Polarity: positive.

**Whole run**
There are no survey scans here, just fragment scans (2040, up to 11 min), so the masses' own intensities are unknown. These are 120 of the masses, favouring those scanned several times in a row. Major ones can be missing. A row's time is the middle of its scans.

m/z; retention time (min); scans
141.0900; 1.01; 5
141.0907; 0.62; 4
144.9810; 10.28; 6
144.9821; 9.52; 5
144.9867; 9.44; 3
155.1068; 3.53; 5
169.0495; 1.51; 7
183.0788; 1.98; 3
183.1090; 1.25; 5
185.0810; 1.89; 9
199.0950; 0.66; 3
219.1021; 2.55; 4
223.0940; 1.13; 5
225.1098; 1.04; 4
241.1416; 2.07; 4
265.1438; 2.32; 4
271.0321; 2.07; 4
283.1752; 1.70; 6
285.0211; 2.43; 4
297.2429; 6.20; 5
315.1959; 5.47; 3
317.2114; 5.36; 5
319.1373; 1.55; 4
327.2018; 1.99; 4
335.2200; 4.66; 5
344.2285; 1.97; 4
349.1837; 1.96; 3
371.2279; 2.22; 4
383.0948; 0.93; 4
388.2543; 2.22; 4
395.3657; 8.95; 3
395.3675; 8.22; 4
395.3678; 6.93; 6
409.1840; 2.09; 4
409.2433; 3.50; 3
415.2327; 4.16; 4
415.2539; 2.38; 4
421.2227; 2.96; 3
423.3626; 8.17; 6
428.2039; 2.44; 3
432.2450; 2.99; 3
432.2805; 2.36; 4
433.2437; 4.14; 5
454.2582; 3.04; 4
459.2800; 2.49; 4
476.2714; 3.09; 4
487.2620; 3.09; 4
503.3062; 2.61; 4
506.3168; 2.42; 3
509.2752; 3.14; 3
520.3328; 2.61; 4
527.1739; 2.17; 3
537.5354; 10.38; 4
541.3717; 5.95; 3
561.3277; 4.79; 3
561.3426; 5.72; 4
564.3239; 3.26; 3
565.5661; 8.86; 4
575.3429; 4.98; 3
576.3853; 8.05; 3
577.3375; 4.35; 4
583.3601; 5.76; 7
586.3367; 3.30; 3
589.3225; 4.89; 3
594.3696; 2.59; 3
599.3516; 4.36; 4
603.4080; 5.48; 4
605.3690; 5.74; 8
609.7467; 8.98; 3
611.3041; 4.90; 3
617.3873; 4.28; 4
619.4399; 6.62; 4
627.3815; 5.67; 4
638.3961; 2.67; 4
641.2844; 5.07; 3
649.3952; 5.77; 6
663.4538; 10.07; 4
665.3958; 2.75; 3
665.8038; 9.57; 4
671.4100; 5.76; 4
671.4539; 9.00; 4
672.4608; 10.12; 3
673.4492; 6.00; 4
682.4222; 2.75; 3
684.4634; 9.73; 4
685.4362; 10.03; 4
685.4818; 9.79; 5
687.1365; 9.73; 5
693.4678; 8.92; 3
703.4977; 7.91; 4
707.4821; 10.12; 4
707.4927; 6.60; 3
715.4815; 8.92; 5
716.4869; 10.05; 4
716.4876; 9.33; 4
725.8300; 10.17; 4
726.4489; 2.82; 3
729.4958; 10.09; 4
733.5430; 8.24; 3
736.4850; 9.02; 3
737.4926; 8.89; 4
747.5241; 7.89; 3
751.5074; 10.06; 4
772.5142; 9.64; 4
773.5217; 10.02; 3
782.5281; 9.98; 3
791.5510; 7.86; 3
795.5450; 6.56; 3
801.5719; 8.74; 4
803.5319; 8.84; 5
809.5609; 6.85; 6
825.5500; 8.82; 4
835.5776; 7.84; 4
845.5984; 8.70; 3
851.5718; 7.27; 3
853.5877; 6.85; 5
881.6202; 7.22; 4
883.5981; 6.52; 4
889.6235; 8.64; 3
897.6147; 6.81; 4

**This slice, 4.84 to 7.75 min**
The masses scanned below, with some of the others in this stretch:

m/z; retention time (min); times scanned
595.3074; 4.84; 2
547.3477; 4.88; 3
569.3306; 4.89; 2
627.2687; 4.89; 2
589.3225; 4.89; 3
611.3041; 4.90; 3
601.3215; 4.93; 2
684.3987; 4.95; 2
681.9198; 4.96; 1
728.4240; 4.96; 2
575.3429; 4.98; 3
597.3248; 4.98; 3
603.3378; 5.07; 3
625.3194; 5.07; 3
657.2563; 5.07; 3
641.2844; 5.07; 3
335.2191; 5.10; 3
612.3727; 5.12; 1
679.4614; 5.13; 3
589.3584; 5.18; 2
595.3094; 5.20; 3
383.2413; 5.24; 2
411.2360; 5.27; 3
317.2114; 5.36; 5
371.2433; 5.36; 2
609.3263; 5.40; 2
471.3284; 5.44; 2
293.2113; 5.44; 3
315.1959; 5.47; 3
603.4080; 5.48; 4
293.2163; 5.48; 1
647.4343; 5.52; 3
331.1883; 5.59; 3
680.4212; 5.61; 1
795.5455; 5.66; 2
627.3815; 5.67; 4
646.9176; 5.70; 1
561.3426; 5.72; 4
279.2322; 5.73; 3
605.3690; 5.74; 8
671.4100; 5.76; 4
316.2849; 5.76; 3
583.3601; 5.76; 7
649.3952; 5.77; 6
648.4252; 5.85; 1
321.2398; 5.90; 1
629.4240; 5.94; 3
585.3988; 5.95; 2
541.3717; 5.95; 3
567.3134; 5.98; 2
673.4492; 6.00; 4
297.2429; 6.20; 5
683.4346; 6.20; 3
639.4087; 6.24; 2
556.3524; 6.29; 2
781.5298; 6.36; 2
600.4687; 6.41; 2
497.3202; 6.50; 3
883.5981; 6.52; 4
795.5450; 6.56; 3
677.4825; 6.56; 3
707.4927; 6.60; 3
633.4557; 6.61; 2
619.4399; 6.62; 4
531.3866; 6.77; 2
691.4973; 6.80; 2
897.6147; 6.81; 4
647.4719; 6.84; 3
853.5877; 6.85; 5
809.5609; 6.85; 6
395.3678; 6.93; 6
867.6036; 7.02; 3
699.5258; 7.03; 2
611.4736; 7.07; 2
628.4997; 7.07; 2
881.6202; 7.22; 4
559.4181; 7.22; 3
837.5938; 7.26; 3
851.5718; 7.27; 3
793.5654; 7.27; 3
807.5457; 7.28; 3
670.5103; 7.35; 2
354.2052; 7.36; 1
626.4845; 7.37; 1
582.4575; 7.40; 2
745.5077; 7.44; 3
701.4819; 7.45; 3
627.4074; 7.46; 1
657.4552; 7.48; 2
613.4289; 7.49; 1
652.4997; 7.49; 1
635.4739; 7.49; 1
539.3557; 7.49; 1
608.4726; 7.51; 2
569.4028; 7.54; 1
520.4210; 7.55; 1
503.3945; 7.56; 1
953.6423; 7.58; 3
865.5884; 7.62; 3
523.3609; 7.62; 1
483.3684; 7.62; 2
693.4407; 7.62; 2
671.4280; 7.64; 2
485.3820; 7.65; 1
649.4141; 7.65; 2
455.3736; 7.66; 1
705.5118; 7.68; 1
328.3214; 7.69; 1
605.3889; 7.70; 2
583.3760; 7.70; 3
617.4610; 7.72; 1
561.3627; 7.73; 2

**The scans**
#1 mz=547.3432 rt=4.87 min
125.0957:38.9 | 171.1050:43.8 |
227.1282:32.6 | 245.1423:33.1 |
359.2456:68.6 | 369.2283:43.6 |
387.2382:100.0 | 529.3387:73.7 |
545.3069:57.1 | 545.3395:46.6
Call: By mass alone: 125.0957 C8H13O+.

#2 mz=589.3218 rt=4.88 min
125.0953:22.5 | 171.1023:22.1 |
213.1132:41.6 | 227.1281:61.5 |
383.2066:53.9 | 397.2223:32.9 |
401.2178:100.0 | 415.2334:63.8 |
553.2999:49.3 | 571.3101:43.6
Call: Ion formula C29H49O12+; adduct and structure open. This scan alone may not settle the call.

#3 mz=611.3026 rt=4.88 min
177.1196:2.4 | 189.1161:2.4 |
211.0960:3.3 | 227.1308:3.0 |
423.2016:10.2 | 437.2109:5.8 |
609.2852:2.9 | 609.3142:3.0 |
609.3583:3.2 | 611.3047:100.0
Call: Best ion formula, uncertain: C29H48NaO12+. This scan alone may not settle the call.

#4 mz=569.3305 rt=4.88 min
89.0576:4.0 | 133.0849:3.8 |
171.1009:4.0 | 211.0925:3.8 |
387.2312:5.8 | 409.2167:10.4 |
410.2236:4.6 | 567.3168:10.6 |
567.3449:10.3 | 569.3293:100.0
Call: Best ion formula, uncertain: C30H49O10+. This scan alone may not settle the call.

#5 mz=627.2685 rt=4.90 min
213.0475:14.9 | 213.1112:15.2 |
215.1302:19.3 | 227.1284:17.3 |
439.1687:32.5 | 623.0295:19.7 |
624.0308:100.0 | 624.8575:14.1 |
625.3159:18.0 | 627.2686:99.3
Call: Best ion formula, uncertain: C36H39N2O8+. Another ion of the same compound would help confirm this.

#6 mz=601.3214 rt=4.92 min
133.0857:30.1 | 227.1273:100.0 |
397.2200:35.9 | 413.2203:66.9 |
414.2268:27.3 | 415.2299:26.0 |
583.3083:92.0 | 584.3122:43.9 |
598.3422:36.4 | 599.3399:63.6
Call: Best ion formula, uncertain: C30H49O12+. This scan alone may not settle the call.

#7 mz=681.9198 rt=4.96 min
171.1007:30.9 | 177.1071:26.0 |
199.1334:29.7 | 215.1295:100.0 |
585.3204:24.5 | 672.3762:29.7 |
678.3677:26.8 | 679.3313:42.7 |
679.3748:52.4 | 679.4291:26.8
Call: By mass alone: 171.1007 C9H15O3+.

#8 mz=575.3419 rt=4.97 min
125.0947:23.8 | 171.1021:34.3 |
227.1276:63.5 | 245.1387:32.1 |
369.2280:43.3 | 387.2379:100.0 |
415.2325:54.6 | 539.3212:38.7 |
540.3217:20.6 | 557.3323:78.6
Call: Ion formula C29H51O11+; adduct and structure open.

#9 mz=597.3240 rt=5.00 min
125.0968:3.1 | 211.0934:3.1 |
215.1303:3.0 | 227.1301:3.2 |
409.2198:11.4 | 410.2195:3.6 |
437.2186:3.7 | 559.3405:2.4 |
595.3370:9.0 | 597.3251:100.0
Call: Ion formula C29H50NaO11+; adduct and structure open. This scan alone may not settle the call.

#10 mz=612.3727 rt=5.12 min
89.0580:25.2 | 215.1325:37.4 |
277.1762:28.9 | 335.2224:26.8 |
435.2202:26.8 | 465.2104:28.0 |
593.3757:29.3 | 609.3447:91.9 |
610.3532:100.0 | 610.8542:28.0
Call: Unknown.

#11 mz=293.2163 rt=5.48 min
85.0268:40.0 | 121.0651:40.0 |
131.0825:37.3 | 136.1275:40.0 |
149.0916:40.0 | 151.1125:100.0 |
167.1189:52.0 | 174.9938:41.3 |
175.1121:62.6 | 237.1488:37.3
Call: By mass alone: 149.0916 C5H13N2O3+.

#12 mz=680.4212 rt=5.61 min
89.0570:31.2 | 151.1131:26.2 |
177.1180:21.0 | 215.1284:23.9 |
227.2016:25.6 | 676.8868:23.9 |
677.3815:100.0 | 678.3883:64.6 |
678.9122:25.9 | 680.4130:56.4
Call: Best ion formula, uncertain: C39H60NaO8+. What was isolated is the M+1 isotope of that ion.

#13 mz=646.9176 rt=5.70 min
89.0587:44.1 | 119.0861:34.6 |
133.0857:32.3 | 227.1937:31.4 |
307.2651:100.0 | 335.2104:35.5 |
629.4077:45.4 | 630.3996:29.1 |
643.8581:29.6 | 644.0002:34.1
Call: By mass alone: 133.0857 C6H13O3+, 89.0587 C4H9O2+.

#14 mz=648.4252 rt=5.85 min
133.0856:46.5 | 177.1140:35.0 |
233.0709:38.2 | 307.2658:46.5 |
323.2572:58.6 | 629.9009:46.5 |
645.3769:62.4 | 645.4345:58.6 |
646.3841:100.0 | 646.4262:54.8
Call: By mass alone: 133.0856 C6H13O3+.

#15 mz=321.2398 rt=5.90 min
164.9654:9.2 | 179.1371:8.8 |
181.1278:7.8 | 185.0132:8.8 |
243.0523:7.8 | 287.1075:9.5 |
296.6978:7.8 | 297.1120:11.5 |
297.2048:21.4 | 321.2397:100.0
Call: Best ion formula, uncertain: C18H34NaO3+. Another ion of the same compound would help confirm this.

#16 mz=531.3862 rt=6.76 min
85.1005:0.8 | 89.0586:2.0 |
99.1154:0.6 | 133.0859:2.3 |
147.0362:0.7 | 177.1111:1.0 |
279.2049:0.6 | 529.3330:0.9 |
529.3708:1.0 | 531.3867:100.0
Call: [M+Na]+ of C27H56O8; a weak lead is CCCCCCCCCCCCCOCCOCCOCCOCCOCCOCCOCCO or something close to it.
Candidates for C27H56O8 [M+Na]+, with the chance of each:
CCCCCCCCCCCCCOCCOCCOCCOCCOCCOCCOCCO: 0.35
CC(C)CCCCCCCCCCOCCOCCOCCOCCOCCOCCOCCO: 0.04
something else: 0.61
Fragment ions:
531.3867 C27H56NaO8+ precursor
85.1005 C6H13+

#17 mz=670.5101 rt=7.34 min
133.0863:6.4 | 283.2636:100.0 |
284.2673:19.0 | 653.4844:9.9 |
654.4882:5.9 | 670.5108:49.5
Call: Best ion formula, uncertain: C34H72NO11+. Another ion of the same compound would help confirm this.

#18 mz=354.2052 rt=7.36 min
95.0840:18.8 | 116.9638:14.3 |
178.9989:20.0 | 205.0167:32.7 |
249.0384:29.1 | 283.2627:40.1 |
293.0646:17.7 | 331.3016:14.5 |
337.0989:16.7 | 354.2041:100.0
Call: No annotation.

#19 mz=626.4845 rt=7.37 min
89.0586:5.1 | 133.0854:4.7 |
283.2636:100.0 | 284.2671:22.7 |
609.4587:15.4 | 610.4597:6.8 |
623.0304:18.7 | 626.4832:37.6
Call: Best ion formula, uncertain: C32H68NO10+. Another ion of the same compound would help confirm this.

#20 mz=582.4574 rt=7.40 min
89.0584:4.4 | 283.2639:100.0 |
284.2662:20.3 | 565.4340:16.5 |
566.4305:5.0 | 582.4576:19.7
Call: Best ion formula, uncertain: C30H64NO9+. Another ion of the same compound would help confirm this.

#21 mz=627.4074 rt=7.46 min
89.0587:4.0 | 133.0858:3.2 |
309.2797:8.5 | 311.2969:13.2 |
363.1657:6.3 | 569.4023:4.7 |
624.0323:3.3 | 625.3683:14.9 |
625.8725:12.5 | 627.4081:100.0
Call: Best ion formula, uncertain: C32H60NaO10+. This scan alone may not settle the call.

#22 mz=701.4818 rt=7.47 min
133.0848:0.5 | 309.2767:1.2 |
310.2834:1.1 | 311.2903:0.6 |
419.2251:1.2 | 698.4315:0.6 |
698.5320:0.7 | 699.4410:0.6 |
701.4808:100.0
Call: [M+Na]+ of C36H70O11; probably CCCCCCCCC=CCCCCCCCC(=O)OCCOCCOCCOCCOCCOCCOCCOCCOCCO or a near isomer.

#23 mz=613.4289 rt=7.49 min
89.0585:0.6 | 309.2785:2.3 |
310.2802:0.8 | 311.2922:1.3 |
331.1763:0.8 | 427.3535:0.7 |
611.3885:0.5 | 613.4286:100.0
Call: Ion C32H62NaO9+, likely [M+Na]+ of C32H62O9; structure open.
Candidates for C32H62O9 [M+Na]+, with the chance of each:
CCCCCCCCC=CCCCCCCCC(=O)OCCOCCOCCOCCOCCOCCOCCO (in silico): 0.15
CCCCCCCCC=CCCCCCCCCOCCOCC(OCCO)C1OCC(OCCO)C1OCCO: 0.12
something else: 0.73
Fragment ions:
613.4286 C32H62NaO9+ precursor
427.3535 C29H47O2+
311.2922 C20H39O2+
309.2785 C20H37O2+

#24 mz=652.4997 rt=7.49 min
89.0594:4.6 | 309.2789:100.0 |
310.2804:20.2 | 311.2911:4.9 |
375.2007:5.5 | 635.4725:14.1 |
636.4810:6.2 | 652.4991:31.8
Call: [M+NH4]+ of C34H66O10; a weak lead is CCCCCCCCC=CCCCCCCCC(=O)OCCOCCOCCOCCOCCOCCOCCOCCO or something close to it.
Fragment ions:
652.4991 C34H70NO10+ precursor
635.4725 C34H67O10+ loss of NH3
309.2789 C20H37O2+

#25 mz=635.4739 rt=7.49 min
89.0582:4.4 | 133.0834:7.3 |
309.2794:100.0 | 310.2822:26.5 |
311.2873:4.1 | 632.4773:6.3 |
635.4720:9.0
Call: Comes out with scan 24, and together they fit one molecule, C34H66O10, as [M+NH4]+ there and [M+H]+ here. So this ion is probably C34H67O10+.

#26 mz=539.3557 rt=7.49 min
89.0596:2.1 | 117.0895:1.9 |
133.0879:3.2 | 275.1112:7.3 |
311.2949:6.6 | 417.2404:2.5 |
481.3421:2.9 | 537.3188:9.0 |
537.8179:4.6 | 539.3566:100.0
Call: By mass alone: 89.0596 C4H9O2+.

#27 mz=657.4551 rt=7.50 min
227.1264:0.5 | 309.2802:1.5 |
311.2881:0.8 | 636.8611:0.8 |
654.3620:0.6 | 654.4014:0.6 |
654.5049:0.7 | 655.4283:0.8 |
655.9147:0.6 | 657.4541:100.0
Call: Appears at about the same time as scan 24, and the two masses fit one molecule, C34H66O10, as [M+NH4]+ there and [M+Na]+ here. That would make the ion C34H66NaO10+.

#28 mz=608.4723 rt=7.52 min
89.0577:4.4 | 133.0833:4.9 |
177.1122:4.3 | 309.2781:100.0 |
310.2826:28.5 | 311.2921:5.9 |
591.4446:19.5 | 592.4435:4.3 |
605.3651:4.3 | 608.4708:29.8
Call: Elutes with scan 23, and together they fit one molecule, C32H62O9, as [M+Na]+ there and [M+NH4]+ here. The ion is then C32H66NO9+.
Fragment ions:
608.4708 C32H66NO9+ precursor
591.4446 C32H63O9+ loss of NH3
311.2921 C20H39O2+
309.2781 C20H37O2+

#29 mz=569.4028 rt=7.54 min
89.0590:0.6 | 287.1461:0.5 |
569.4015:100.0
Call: Best ion formula, uncertain: C30H58NaO8+. This scan alone may not settle the call.
Candidates for C30H58O8 [M+Na]+, with the chance of each:
CCCCCCCCC=CCCCCCCCC(=O)OCCOCCOCCOCCOCCOCCO: 0.25
something else: 0.75
Fragment ions:
569.4015 C30H58NaO8+ precursor
287.1461 C12H24NaO6+

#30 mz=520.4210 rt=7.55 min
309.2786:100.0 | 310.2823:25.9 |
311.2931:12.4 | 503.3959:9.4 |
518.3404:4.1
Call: Ion C28H58NO7+, likely [M+NH4]+ of C28H54O7; structure open. Much of the strong signal is not assigned to this ion.

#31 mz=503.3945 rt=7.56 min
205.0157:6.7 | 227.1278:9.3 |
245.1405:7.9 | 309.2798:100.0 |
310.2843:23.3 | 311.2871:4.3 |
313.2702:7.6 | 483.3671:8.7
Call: Appears at about the same time as scan 30, and the two masses fit one molecule, C28H54O7, as [M+NH4]+ there and [M+H]+ here. So this ion is probably C28H55O7+.

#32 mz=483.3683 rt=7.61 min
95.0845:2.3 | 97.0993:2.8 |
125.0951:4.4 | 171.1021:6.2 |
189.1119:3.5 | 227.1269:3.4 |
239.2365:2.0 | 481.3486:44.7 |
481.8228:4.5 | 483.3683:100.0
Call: Best ion formula, uncertain: C28H51O6+. This scan alone may not settle the call.

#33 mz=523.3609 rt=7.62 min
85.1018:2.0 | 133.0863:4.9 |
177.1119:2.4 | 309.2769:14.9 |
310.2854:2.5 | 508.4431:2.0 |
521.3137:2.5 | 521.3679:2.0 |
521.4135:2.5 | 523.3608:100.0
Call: Best ion formula, uncertain: C28H52NaO7+. This scan alone may not settle the call.
Fragment ions:
523.3608 C28H52NaO7+ precursor
309.2769 C20H37O2+

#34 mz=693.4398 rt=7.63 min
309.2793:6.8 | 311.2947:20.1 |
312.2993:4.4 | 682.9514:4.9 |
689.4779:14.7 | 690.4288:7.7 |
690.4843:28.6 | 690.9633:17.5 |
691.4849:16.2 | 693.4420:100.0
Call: Unassigned.

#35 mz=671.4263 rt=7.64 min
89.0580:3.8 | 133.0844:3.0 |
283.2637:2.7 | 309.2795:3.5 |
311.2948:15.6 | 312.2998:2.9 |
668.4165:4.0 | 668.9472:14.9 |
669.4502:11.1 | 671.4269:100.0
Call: Unknown.

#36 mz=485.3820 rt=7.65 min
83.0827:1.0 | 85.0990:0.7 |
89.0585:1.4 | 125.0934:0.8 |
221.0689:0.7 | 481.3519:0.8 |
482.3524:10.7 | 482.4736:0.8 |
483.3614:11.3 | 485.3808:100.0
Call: Best ion formula, uncertain: C26H54NaO6+. This scan alone may not settle the call.

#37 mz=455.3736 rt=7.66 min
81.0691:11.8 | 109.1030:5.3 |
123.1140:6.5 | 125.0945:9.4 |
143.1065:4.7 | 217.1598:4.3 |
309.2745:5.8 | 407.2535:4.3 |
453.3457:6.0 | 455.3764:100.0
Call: By mass alone: 143.1065 C8H15O2+, 81.0691 C6H9+.

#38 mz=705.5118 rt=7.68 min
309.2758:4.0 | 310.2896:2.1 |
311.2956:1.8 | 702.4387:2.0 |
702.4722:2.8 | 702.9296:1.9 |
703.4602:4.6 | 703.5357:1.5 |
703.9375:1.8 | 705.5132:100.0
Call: Best ion formula, uncertain: C36H74NaO11+. Another ion of the same compound would help confirm this.

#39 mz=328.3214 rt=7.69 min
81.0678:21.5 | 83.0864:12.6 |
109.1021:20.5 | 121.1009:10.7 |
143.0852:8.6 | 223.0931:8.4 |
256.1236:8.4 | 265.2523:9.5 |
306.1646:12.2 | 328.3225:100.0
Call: By mass alone: 121.1009 C9H13+.

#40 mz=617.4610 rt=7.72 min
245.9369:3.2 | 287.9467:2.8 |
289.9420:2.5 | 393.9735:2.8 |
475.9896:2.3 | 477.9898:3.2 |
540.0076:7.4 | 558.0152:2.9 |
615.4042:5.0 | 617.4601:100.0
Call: Best ion formula, uncertain: C32H66NaO9+. Another ion of the same compound would help confirm this.

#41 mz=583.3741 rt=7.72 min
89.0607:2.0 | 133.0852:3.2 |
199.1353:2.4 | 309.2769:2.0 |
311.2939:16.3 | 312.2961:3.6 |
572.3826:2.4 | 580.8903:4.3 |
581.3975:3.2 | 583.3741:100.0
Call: By mass alone: 133.0852 C6H13O3+.

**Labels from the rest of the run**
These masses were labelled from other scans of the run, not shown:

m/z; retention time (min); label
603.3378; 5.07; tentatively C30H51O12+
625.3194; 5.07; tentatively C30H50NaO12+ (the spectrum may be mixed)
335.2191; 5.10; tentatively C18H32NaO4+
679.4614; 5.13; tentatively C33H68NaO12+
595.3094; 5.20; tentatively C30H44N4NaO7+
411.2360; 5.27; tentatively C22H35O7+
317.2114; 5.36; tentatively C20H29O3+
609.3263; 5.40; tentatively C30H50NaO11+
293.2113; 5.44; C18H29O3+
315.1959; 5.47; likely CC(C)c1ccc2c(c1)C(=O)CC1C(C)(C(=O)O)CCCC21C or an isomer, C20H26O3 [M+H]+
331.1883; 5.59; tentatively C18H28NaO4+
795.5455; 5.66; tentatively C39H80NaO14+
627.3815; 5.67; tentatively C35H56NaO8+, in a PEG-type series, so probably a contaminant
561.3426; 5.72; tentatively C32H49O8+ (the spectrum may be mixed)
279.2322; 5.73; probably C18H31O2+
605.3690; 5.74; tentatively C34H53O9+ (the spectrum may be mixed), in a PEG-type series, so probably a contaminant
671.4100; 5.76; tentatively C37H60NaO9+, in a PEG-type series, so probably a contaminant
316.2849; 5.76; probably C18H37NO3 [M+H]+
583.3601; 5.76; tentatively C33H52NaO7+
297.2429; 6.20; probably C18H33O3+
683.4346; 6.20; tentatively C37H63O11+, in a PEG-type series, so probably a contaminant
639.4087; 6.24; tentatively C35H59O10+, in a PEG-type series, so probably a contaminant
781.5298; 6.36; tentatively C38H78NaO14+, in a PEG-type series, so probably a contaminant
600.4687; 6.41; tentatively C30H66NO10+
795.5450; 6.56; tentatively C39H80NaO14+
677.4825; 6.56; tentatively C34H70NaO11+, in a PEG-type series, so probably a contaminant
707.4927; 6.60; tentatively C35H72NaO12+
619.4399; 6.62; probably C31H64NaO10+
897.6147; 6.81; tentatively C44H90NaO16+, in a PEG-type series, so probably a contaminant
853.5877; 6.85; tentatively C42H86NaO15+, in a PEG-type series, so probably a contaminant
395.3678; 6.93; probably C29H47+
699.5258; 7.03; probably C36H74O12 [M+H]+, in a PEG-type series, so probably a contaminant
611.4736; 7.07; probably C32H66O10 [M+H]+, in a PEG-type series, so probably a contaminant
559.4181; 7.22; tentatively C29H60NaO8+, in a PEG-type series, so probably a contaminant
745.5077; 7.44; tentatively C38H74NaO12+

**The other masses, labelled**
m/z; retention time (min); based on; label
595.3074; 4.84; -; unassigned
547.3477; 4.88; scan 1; unassigned
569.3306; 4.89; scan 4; tentatively C30H49O10+, in a PEG-type series, so probably a contaminant
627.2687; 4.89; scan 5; tentatively C36H39N2O8+
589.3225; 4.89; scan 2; probably C29H49O12+
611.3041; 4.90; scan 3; tentatively C29H48NaO12+
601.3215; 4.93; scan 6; tentatively C30H49O12+
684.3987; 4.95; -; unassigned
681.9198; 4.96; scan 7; unassigned
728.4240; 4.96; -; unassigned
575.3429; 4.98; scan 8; probably C29H51O11+
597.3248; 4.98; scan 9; probably C29H50NaO11+
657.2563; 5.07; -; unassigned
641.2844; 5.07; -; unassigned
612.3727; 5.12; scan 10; unassigned
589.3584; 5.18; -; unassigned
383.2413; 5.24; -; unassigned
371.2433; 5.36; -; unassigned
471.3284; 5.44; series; probably an ethoxylated polymer, one of a series 44.026 Da apart in neutral mass
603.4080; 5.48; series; probably an ethoxylated polymer, one of a series 44.026 Da apart in neutral mass
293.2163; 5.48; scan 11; unassigned
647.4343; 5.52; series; probably an ethoxylated polymer, one of a series 44.026 Da apart in neutral mass
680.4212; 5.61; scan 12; perhaps an isotope peak of C39H60NaO8+
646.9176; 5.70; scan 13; unassigned
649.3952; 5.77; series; probably an ethoxylated polymer, one of a series 44.026 Da apart in neutral mass
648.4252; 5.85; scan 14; unassigned
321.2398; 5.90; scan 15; tentatively C18H34NaO3+
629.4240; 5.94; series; probably an ethoxylated polymer, one of a series 44.026 Da apart in neutral mass
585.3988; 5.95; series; probably an ethoxylated polymer, one of a series 44.026 Da apart in neutral mass
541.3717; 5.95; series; probably an ethoxylated polymer, one of a series 44.026 Da apart in neutral mass
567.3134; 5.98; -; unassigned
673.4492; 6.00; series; probably an ethoxylated polymer, one of a series 44.026 Da apart in neutral mass
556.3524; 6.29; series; probably an ethoxylated polymer, one of a series 44.026 Da apart in neutral mass
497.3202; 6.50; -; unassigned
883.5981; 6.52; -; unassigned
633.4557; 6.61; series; probably an ethoxylated polymer, one of a series 44.026 Da apart in neutral mass
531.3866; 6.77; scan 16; tentatively CCCCCCCCCCCCCOCCOCCOCCOCCOCCOCCOCCO or an isomer, C27H56O8 [M+Na]+, usually a lab contaminant
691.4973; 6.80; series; probably an ethoxylated polymer, one of a series 44.026 Da apart in neutral mass
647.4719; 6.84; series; probably an ethoxylated polymer, one of a series 44.026 Da apart in neutral mass
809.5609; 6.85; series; probably an ethoxylated polymer, one of a series 44.026 Da apart in neutral mass
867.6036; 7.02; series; probably an ethoxylated polymer, one of a series 44.026 Da apart in neutral mass
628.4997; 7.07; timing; probably [M+NH4]+ of the molecule that gives 611.4736 (C32H66O10), in a PEG-type series, so probably a contaminant
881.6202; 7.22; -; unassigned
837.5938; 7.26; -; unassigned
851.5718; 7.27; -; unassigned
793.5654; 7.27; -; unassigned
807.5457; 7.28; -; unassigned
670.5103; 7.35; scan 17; tentatively C34H72NO11+
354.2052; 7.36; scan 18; unassigned
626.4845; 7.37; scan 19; tentatively C32H68NO10+
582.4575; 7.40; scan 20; tentatively C30H64NO9+
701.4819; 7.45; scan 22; likely CCCCCCCCC=CCCCCCCCC(=O)OCCOCCOCCOCCOCCOCCOCCOCCOCCO or an isomer, C36H70O11 [M+Na]+, usually a lab contaminant
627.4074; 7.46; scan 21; tentatively C32H60NaO10+
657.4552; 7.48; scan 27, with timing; probably [M+Na]+ of the molecule that gives 652.4997 (C34H66O10), usually a lab contaminant
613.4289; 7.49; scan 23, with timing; probably [M+Na]+ of the molecule that gives 608.4726 (C32H62O9)
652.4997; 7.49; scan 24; tentatively CCCCCCCCC=CCCCCCCCC(=O)OCCOCCOCCOCCOCCOCCOCCOCCO or an isomer, C34H66O10 [M+NH4]+, usually a lab contaminant
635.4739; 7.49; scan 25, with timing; probably [M+H]+ of the molecule that gives 652.4997 (C34H66O10), usually a lab contaminant
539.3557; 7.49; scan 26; unassigned
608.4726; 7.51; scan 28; probably C32H62O9 [M+NH4]+
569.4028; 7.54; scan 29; tentatively C30H58NaO8+
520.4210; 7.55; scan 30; probably C28H54O7 [M+NH4]+ (the spectrum may be mixed)
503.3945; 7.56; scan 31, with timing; probably [M+H]+ of the molecule that gives 520.4210 (C28H54O7)
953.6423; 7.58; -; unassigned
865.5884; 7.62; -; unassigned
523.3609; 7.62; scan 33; tentatively C28H52NaO7+
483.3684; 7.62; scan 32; tentatively C28H51O6+
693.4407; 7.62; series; probably an ethoxylated polymer, one of a series 44.026 Da apart in neutral mass
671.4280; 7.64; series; probably an ethoxylated polymer, one of a series 44.026 Da apart in neutral mass
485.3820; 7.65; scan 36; tentatively C26H54NaO6+
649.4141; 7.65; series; probably an ethoxylated polymer, one of a series 44.026 Da apart in neutral mass
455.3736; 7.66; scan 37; unassigned
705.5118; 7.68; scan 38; tentatively C36H74NaO11+
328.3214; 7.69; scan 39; unassigned
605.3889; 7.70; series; probably an ethoxylated polymer, one of a series 44.026 Da apart in neutral mass
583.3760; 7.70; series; probably an ethoxylated polymer, one of a series 44.026 Da apart in neutral mass
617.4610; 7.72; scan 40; tentatively C32H66NaO9+
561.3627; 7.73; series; probably an ethoxylated polymer, one of a series 44.026 Da apart in neutral mass

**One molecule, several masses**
- At 7.07 min, 2 masses probably come from one molecule, C32H66O10, in a PEG-type series, so probably a contaminant: 611.4736 [M+H]+ and 628.4997 [M+NH4]+.
- At 7.49 min, 3 masses probably come from one molecule, tentatively CCCCCCCCC=CCCCCCCCC(=O)OCCOCCOCCOCCOCCOCCOCCOCCO or an isomer (C34H66O10), usually a lab contaminant: 652.4997 [M+NH4]+, 635.4739 [M+H]+ and 657.4552 [M+Na]+.
- At 7.51 min, 2 masses probably come from one molecule, C32H62O9: 608.4726 [M+NH4]+ and 613.4289 [M+Na]+.
- At 7.55 min, 2 masses probably come from one molecule, C28H54O7: 520.4210 [M+NH4]+ and 503.3945 [M+H]+.